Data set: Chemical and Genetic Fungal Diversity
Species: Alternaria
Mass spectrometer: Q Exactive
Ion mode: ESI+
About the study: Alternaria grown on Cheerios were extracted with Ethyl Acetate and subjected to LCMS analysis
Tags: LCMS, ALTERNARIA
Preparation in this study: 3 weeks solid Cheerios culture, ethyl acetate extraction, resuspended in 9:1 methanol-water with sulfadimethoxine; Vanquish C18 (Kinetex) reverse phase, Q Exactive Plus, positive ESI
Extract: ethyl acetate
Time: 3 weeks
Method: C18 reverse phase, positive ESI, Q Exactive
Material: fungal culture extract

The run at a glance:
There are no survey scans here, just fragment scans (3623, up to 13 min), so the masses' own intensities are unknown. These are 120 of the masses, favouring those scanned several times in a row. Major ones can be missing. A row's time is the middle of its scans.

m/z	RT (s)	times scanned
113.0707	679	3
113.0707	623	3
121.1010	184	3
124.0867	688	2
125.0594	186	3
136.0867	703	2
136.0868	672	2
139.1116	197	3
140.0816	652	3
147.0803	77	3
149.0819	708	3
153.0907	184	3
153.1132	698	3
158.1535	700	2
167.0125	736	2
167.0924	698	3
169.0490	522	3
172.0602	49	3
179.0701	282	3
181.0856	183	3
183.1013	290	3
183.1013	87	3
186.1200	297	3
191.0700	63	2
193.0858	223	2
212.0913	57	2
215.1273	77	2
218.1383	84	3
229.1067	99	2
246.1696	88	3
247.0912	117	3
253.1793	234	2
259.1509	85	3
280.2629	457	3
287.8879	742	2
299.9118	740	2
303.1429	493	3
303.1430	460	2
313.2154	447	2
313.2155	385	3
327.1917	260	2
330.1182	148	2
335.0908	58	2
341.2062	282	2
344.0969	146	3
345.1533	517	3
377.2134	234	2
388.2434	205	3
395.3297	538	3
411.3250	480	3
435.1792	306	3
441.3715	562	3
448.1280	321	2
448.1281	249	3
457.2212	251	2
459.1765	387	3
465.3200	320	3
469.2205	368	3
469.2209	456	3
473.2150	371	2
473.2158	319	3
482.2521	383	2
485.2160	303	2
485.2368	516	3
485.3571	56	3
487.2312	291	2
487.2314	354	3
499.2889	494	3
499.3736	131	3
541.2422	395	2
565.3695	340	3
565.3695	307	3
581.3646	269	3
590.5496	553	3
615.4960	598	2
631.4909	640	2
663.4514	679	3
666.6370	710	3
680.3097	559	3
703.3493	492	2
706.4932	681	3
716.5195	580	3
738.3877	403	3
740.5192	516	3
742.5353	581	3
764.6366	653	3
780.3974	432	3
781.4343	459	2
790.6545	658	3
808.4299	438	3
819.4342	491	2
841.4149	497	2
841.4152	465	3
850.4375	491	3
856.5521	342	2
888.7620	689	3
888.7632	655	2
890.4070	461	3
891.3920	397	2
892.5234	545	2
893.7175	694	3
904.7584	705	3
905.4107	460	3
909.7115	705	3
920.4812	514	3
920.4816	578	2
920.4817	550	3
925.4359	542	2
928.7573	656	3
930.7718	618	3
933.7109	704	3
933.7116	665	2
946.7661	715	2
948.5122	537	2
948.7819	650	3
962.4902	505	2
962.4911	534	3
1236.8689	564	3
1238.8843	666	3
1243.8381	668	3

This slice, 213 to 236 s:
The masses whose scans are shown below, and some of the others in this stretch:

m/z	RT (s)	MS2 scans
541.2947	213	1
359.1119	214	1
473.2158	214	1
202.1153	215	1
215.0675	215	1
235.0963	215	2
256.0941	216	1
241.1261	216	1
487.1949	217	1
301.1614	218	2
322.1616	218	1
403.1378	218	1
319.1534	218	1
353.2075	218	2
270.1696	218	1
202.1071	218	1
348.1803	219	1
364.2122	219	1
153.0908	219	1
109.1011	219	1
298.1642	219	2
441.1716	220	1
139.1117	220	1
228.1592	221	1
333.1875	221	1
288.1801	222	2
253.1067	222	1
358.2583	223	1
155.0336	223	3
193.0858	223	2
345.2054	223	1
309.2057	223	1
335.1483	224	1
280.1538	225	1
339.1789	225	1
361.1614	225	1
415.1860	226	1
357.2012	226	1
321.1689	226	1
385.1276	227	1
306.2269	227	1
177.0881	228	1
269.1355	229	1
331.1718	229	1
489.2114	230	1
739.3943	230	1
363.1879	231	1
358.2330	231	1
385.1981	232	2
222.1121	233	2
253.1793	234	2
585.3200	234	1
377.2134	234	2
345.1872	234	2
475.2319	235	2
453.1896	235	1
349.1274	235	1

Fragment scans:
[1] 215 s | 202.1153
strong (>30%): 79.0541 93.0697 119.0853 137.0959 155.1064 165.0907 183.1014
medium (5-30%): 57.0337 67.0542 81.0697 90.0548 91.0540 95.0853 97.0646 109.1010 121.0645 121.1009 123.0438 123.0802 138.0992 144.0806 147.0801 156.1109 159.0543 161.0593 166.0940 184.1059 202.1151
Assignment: Likely formula C10H16O4 ([M+H]+, ion C10H17O4+). The selected precursor is its M+1 isotope peak. (p = 0.86)

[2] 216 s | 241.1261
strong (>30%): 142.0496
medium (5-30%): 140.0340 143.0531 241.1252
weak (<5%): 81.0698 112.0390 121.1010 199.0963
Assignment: Tentative composition C12H18NO4+. The selected precursor is its M+1 isotope peak. (p = 0.75)

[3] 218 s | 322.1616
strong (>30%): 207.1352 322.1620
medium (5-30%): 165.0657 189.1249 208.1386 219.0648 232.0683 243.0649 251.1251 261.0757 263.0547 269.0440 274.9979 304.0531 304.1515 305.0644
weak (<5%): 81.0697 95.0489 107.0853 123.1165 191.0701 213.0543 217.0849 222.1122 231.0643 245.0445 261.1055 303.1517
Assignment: Tentative composition C15H25NNaO5+. A better scan would help confirm this. (p = 0.79).
Peak assignments:
322.1620 precursor
304.1515 C15H23NNaO4+ (loss of H2O)
251.1251 C12H20NaO4+ (loss of C3H5NO)
207.1352 C11H20NaO2+
189.1249 C11H18NaO+
81.0697 C6H9+

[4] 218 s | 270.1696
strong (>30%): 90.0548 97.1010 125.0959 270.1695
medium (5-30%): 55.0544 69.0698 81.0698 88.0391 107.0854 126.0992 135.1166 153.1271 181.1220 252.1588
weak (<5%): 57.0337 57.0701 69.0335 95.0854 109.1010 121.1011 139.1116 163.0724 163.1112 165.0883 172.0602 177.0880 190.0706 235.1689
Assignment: The ion is C14H24NO4+. (p = 0.98). Likely class: Carboxylic acids and derivatives.
Peak assignments:
270.1695 precursor
252.1588 C14H22NO3+ (loss of H2O)
181.1220 C11H17O2+ (loss of C3H7NO2)
172.0602 C7H10NO4+ (loss of C7H14)
163.1112 C11H15O+
153.1271 C10H17O+
135.1166 C10H15+
125.0959 C8H13O+
107.0854 C8H11+
97.1010 C7H13+
90.0548 C3H8NO2+
88.0391 C3H6NO2+
81.0698 C6H9+
69.0698 C5H9+
55.0544 C4H7+

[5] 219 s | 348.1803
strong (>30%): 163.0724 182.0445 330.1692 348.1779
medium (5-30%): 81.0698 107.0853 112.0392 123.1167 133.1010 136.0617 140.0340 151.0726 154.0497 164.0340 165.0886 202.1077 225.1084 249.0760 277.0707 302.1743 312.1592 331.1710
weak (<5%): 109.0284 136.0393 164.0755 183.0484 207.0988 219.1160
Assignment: Likely formula C19H25NO5 ([M+H]+, ion C19H26NO5+). (p = 0.93).
Peak assignments:
348.1779 precursor
330.1692 C19H24NO4+ (loss of H2O)
312.1592 C19H22NO3+ (loss of 2 H2O)
302.1743 C18H24NO3+ (loss of CH2O2)
249.0760 C13H13O5+ (loss of C6H13N)
219.1160 C17H15+
202.1077 C9H16NO4+
182.0445 C8H8NO4+
164.0340 C8H6NO3+
154.0497 C7H8NO3+
140.0340 C6H6NO3+
136.0393 C7H6NO2+
133.1010 C10H13+
123.1167 C9H15+
112.0392 C5H6NO2+
109.0284 C6H5O2+
107.0853 C8H11+
81.0698 C6H9+

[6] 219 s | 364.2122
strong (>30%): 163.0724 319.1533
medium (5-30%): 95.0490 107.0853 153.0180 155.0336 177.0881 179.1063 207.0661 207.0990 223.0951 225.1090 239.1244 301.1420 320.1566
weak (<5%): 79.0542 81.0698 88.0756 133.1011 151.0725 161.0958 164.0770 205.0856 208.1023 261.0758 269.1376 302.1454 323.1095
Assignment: The ion is C20H30NO5+. (p = 0.98).
Peak assignments:
319.1533 C18H23O5+ (loss of C2H7N)
301.1420 C18H21O4+
223.0951 C12H15O4+
179.1063 C11H15O2+
155.0336 C7H7O4+
153.0180 C7H5O4+
133.1011 C10H13+
107.0853 C8H11+
95.0490 C6H7O+

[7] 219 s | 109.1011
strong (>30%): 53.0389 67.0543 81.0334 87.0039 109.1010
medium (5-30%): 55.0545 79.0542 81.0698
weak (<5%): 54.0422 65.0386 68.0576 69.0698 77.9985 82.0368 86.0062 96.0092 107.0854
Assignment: The ion is C8H13+. (p = 1.00).
Peak assignments:
109.1010 precursor
81.0698 C6H9+ (loss of C2H4)
79.0542 C6H7+ (loss of C2H6)
67.0543 C5H7+ (loss of C3H6)
55.0545 C4H7+ (loss of C4H6)
53.0389 C4H5+ (loss of C4H8)

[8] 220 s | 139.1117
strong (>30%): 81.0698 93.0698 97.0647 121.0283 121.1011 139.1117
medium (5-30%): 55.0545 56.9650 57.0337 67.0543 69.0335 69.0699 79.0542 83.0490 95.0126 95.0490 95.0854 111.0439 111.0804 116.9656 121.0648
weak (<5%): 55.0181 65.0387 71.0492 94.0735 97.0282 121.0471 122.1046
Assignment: The ion is C9H15O+. (p = 1.00).
Peak assignments:
139.1117 precursor
121.1011 C9H13+ (loss of H2O)
111.0804 C7H11O+ (loss of C2H4)
97.0647 C6H9O+ (loss of C3H6)
95.0854 C7H11+ (loss of C2H4O)
95.0490 C6H7O+ (loss of C3H8)
93.0698 C7H9+ (loss of C2H6O)
83.0490 C5H7O+ (loss of C4H8)
81.0698 C6H9+ (loss of C3H6O)
79.0542 C6H7+ (loss of C3H8O)
71.0492 C4H7O+ (loss of C5H8)
69.0699 C5H9+ (loss of C4H6O)
69.0335 C4H5O+ (loss of C5H10)
67.0543 C5H7+ (loss of C4H8O)
65.0387 C5H5+ (loss of C4H10O)
57.0337 C3H5O+ (loss of C6H10)
55.0545 C4H7+ (loss of C5H8O)
55.0181 C3H3O+ (loss of C6H12)

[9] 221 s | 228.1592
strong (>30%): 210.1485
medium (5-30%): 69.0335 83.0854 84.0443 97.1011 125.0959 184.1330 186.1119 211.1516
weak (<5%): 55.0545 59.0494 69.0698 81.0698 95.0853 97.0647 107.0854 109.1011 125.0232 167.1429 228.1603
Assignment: Likely formula C12H21NO3 ([M+H]+, ion C12H22NO3+). (p = 0.76).
Peak assignments:
228.1603 precursor
210.1485 C12H20NO2+ (loss of H2O)
186.1119 C9H16NO3+ (loss of C3H6)
184.1330 C10H18NO2+ (loss of C2H4O)
125.0959 C8H13O+
109.1011 C8H13+
97.1011 C7H13+
84.0443 C4H6NO+
83.0854 C6H11+
69.0335 C4H5O+

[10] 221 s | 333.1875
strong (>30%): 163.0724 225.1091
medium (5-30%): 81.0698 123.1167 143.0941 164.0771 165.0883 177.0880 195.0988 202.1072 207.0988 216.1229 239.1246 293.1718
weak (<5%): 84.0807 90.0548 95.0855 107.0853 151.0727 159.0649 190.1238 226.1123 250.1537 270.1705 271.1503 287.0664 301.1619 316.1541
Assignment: Likely formula C12H24N6O5 ([M+H]+, ion C12H25N6O5+). (p = 0.93).
Peak assignments:
239.1246 C9H15N6O2+
202.1072 C9H16NO4+
177.0880 C7H9N6+
165.0883 C6H9N6+
163.0724 C6H7N6+
81.0698 C6H9+
Chance of each structure for C12H24N6O5 [M+H]+:
COCN(COC)c1nc(NCO)nc(N(COC)COC)n1 0.47
COCNc1nc(N(CO)COC)nc(N(COC)COC)n1 0.30
something else 0.23

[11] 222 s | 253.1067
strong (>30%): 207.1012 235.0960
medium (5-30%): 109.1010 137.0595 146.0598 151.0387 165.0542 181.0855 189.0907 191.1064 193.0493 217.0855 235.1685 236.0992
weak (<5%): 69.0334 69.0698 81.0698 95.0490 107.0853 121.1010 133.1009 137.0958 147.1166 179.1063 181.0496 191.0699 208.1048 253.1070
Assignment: Likely formula C13H16O5 ([M+H]+, ion C13H17O5+). (p = 0.98).
Peak assignments:
253.1070 precursor
235.0960 C13H15O4+ (loss of H2O)
217.0855 C13H13O3+ (loss of 2 H2O)
207.1012 C12H15O3+ (loss of CH2O2)
193.0493 C10H9O4+ (loss of C3H8O)
191.1064 C12H15O2+ (loss of CH2O3)
191.0699 C11H11O3+ (loss of C2H6O2)
189.0907 C12H13O2+ (loss of CH2O2 + H2O)
181.0855 C10H13O3+ (loss of C3H4O2)
165.0542 C9H9O3+ (loss of C4H8O2)
151.0387 C8H7O3+
137.0595 C8H9O2+
109.1010 C8H13+
95.0490 C6H7O+

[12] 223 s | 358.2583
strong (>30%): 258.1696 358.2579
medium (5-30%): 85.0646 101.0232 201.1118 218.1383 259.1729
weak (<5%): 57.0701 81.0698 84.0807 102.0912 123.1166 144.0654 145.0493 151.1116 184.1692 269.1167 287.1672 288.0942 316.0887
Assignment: Likely formula C19H35NO5 ([M+H]+, ion C19H36NO5+). (p = 0.99).
Peak assignments:
358.2579 precursor
258.1696 C13H24NO4+
218.1383 C10H20NO4+
201.1118 C10H17O4+
184.1692 C11H22NO+
145.0493 C6H9O4+
123.1166 C9H15+
102.0912 C5H12NO+
101.0232 C4H5O3+
85.0646 C5H9O+
84.0807 C5H10N+
Chance of each structure for C19H35NO5 [M+H]+:
CCCCOC(=O)CCC(=O)OCCN1C(C)(C)CC(O)CC1(C)C (in silico) 0.20
CC(C)COC(=O)CCC(=O)OCCN1C(C)(C)CC(O)CC1(C)C (in silico) 0.03
something else 0.77

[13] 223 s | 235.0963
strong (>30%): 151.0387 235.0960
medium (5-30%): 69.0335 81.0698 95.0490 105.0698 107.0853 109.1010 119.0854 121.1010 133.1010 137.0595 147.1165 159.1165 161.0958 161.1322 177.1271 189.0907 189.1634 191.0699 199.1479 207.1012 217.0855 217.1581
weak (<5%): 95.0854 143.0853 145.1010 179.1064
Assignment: The ion is C13H15O4+. (p = 0.99).
Peak assignments:
235.0960 precursor
217.0855 C13H13O3+ (loss of H2O)
207.1012 C12H15O3+ (loss of CO)
191.0699 C11H11O3+ (loss of C2H4O)
189.0907 C12H13O2+ (loss of CH2O2)
179.1064 C11H15O2+ (loss of C2O2)
161.0958 C11H13O+ (loss of C2H2O3)
151.0387 C8H7O3+ (loss of C5H8O)
147.1165 C11H15+ (loss of C2O4)
145.1010 C11H13+ (loss of C2H2O4)
143.0853 C11H11+ (loss of C2H4O4)
137.0595 C8H9O2+ (loss of C5H6O2)
133.1010 C10H13+
121.1010 C9H13+
119.0854 C9H11+
107.0853 C8H11+
105.0698 C8H9+
95.0854 C7H11+
95.0490 C6H7O+
81.0698 C6H9+
69.0335 C4H5O+

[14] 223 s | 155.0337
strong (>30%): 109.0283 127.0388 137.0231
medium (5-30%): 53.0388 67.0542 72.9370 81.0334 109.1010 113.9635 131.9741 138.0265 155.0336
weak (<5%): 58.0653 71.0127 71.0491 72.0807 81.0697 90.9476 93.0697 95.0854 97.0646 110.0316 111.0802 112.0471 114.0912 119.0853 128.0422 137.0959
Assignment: Likely formula C7H6O4 ([M+H]+, ion C7H7O4+). (p = 0.90).
Peak assignments:
155.0336 precursor
137.0231 C7H5O3+ (loss of H2O)
127.0388 C6H7O3+ (loss of CO)
109.0283 C6H5O2+ (loss of CH2O2)
81.0334 C5H5O+ (loss of C2H2O3)
67.0542 C5H7+ (loss of C2O4)
53.0388 C4H5+

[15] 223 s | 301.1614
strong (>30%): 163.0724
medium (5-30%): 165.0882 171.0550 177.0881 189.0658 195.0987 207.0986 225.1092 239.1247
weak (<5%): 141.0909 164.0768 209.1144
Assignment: Likely formula C11H20N6O4 ([M+H]+, ion C11H21N6O4+). (p = 0.94).
Peak assignments:
239.1247 C9H15N6O2+ (loss of C2H6O2)
225.1092 C8H13N6O2+ (loss of C3H8O2)
207.0986 C8H11N6O+
195.0987 C7H11N6O+
165.0882 C6H9N6+
163.0724 C6H7N6+
Chance of each structure:
COCNc1nc(N(CO)COC)nc(N(CO)COC)n1 as [M+H-H2O]+ 0.18
COCNc1nc(NC(C)=O)nc(N(COC)COC)n1 as [M+H]+ 0.07
COCN(CO)c1nc(NCO)nc(N(COC)COC)n1 as [M+H-H2O]+ 0.06
COCNc1nc(N(C)COC)nc(N(C=O)COC)n1 as [M+H]+ 0.04
something else 0.65

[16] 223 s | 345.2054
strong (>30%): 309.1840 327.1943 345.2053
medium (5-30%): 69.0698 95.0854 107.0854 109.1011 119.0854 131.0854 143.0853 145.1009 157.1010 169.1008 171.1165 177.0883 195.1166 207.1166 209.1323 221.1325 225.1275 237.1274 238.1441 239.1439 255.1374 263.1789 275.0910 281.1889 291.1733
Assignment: The ion is C21H29O4+. (p = 0.99).
Peak assignments:
345.2053 precursor
327.1943 C21H27O3+ (loss of H2O)
309.1840 C21H25O2+ (loss of 2 H2O)
291.1733 C21H23O+ (loss of 3 H2O)
281.1889 C20H25O+ (loss of CH2O2 + H2O)
263.1789 C20H23+
255.1374 C17H19O2+ (loss of C4H10O2)
225.1275 C16H17O+
209.1323 C16H17+
195.1166 C15H15+
171.1165 C13H15+
169.1008 C13H13+
157.1010 C12H13+
145.1009 C11H13+
143.0853 C11H11+
131.0854 C10H11+
119.0854 C9H11+
109.1011 C8H13+
107.0854 C8H11+
95.0854 C7H11+
69.0698 C5H9+

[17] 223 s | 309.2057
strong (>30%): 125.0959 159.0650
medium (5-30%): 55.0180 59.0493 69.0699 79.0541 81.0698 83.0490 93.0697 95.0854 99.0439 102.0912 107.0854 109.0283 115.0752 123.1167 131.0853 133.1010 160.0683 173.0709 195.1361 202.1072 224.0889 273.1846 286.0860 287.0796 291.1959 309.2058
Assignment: The ion is C18H29O4+. (p = 0.98).
Peak assignments:
309.2058 precursor
291.1959 C18H27O3+ (loss of H2O)
273.1846 C18H25O2+ (loss of 2 H2O)
159.0650 C7H11O4+
133.1010 C10H13+
131.0853 C10H11+
125.0959 C8H13O+
123.1167 C9H15+
115.0752 C6H11O2+
109.0283 C6H5O2+
107.0854 C8H11+
99.0439 C5H7O2+
95.0854 C7H11+
93.0697 C7H9+
83.0490 C5H7O+
81.0698 C6H9+
79.0541 C6H7+
69.0699 C5H9+
59.0493 C3H7O+
55.0180 C3H3O+

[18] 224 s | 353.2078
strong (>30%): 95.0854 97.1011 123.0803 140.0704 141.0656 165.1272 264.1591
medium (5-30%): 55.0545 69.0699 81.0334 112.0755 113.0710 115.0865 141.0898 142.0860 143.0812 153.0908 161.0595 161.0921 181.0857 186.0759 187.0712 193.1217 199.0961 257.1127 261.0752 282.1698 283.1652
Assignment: By mass alone: 165.1272 C11H17O+, 161.0921 C6H13N2O3+, 153.0908 C9H13O2+, 143.0812 C6H11N2O2+, 142.0860 C7H12NO2+, 141.0656 C6H9N2O2+, 140.0704 C7H10NO2+, 123.0803 C8H11O+, 115.0865 C5H11N2O+, 113.0710 C5H9N2O+, 112.0755 C6H10NO+, 97.1011 C7H13+, 95.0854 C7H11+, 81.0334 C5H5O+, 69.0699 C5H9+, 55.0545 C4H7+. No formula scored well. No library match.

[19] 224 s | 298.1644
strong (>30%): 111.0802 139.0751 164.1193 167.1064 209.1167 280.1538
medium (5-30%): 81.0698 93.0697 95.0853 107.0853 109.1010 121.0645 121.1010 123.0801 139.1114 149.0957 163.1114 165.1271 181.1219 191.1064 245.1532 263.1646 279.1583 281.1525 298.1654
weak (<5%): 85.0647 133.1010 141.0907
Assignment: Tentative composition C15H24NO5+. (p = 0.77).
Peak assignments:
298.1654 precursor
280.1538 C15H22NO4+ (loss of H2O)
209.1167 C12H17O3+ (loss of C3H7NO2)
191.1064 C12H15O2+
181.1219 C11H17O2+
167.1064 C10H15O2+
165.1271 C11H17O+
164.1193 C11H16O+•
163.1114 C11H15O+
149.0957 C10H13O+
141.0907 C8H13O2+
139.1114 C9H15O+
139.0751 C8H11O2+
133.1010 C10H13+
123.0801 C8H11O+
121.1010 C9H13+
121.0645 C8H9O+
111.0802 C7H11O+
109.1010 C8H13+
107.0853 C8H11+
95.0853 C7H11+
93.0697 C7H9+
85.0647 C5H9O+
81.0698 C6H9+

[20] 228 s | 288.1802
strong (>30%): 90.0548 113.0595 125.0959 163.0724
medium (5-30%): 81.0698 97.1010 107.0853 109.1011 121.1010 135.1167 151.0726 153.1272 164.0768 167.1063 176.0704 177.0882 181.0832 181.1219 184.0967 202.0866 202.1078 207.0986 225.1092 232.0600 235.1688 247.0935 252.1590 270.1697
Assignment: Likely formula C14H25NO5 ([M+H]+, ion C14H26NO5+). (p = 0.89).
Peak assignments:
270.1697 C14H24NO4+ (loss of H2O)
252.1590 C14H22NO3+ (loss of 2 H2O)
202.1078 C9H16NO4+ (loss of C5H10O)
184.0967 C9H14NO3+
181.1219 C11H17O2+
167.1063 C10H15O2+
153.1272 C10H17O+
135.1167 C10H15+
125.0959 C8H13O+
121.1010 C9H13+
113.0595 C6H9O2+
109.1011 C8H13+
107.0853 C8H11+
97.1010 C7H13+
90.0548 C3H8NO2+
81.0698 C6H9+

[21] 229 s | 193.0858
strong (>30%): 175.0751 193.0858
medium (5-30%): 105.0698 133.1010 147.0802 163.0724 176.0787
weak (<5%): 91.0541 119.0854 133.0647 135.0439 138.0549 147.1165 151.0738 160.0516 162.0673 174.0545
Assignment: The ion is C11H13O3+. (p = 1.00).
Peak assignments:
193.0858 precursor
175.0751 C11H11O2+ (loss of H2O)
147.0802 C10H11O+ (loss of CH2O2)
105.0698 C8H9+ (loss of C3H4O3)

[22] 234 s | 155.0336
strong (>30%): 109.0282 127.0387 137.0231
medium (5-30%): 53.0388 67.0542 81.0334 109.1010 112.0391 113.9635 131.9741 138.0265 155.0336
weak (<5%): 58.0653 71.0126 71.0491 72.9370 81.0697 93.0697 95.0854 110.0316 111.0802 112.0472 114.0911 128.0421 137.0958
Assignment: Likely formula C7H6O4 ([M+H]+, ion C7H7O4+). (p = 0.90).
Peak assignments:
155.0336 precursor
137.0231 C7H5O3+ (loss of H2O)
127.0387 C6H7O3+ (loss of CO)
109.0282 C6H5O2+ (loss of CH2O2)
81.0334 C5H5O+ (loss of C2H2O3)
67.0542 C5H7+ (loss of C2O4)
53.0388 C4H5+

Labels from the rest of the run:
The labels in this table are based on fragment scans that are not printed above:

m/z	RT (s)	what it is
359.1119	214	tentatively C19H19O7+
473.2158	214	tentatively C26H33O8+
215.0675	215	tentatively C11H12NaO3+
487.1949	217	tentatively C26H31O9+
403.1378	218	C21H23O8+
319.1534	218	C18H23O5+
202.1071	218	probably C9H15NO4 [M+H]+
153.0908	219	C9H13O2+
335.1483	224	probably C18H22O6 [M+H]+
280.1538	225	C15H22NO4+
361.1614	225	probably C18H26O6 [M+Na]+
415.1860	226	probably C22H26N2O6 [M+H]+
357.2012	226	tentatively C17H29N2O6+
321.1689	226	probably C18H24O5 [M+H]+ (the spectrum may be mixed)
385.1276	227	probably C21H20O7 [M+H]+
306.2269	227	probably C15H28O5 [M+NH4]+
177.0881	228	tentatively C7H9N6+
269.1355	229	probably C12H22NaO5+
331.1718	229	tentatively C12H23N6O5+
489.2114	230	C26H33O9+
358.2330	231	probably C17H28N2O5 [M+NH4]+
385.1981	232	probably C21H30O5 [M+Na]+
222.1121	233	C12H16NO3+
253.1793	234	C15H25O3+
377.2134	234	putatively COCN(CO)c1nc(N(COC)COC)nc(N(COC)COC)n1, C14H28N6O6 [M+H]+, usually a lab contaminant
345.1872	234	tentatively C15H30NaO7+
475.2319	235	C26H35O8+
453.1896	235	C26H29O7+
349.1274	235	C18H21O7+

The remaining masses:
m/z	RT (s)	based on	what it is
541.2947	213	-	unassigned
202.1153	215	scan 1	perhaps an isotope peak of C10H17O4+
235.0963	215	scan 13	C13H15O4+
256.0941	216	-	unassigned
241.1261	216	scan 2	perhaps an isotope peak of C12H18NO4+
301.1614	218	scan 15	probably C11H20N6O4 [M+H]+
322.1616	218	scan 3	tentatively C15H25NNaO5+
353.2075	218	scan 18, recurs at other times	unassigned (perhaps background, or a peak's tail)
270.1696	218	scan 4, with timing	probably [M+H-H2O]+ of the molecule that gives 288.1801 (C14H25NO5)
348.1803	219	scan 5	probably C19H25NO5 [M+H]+
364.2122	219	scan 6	C20H30NO5+
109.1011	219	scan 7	C8H13+
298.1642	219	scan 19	tentatively C15H24NO5+
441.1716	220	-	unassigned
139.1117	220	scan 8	C9H15O+
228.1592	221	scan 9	probably C12H21NO3 [M+H]+
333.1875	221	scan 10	probably C12H24N6O5 [M+H]+
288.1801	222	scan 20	probably C14H25NO5 [M+H]+
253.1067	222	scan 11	probably C13H16O5 [M+H]+
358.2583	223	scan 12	probably C19H35NO5 [M+H]+
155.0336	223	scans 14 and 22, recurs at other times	probably C7H6O4 [M+H]+ (perhaps background, or a peak's tail)
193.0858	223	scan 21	C11H13O3+
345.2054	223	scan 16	C21H29O4+
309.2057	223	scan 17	C18H29O4+
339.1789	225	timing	probably [M+H]+ of the molecule that gives 361.1614 (C18H26O6)
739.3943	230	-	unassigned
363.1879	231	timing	probably [M+Na]+ of the molecule that gives 358.2330 (C17H28N2O5)
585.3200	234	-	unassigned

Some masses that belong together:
- At 222 s, 2 masses probably come from one molecule, C14H25NO5: 288.1801 [M+H]+ and 270.1696 [M+H-H2O]+.
- At 225 s, 2 masses probably come from one molecule, C18H26O6: 361.1614 [M+Na]+ and 339.1789 [M+H]+.
- At 231 s, 2 masses probably come from one molecule, C17H28N2O5: 358.2330 [M+NH4]+ and 363.1879 [M+Na]+.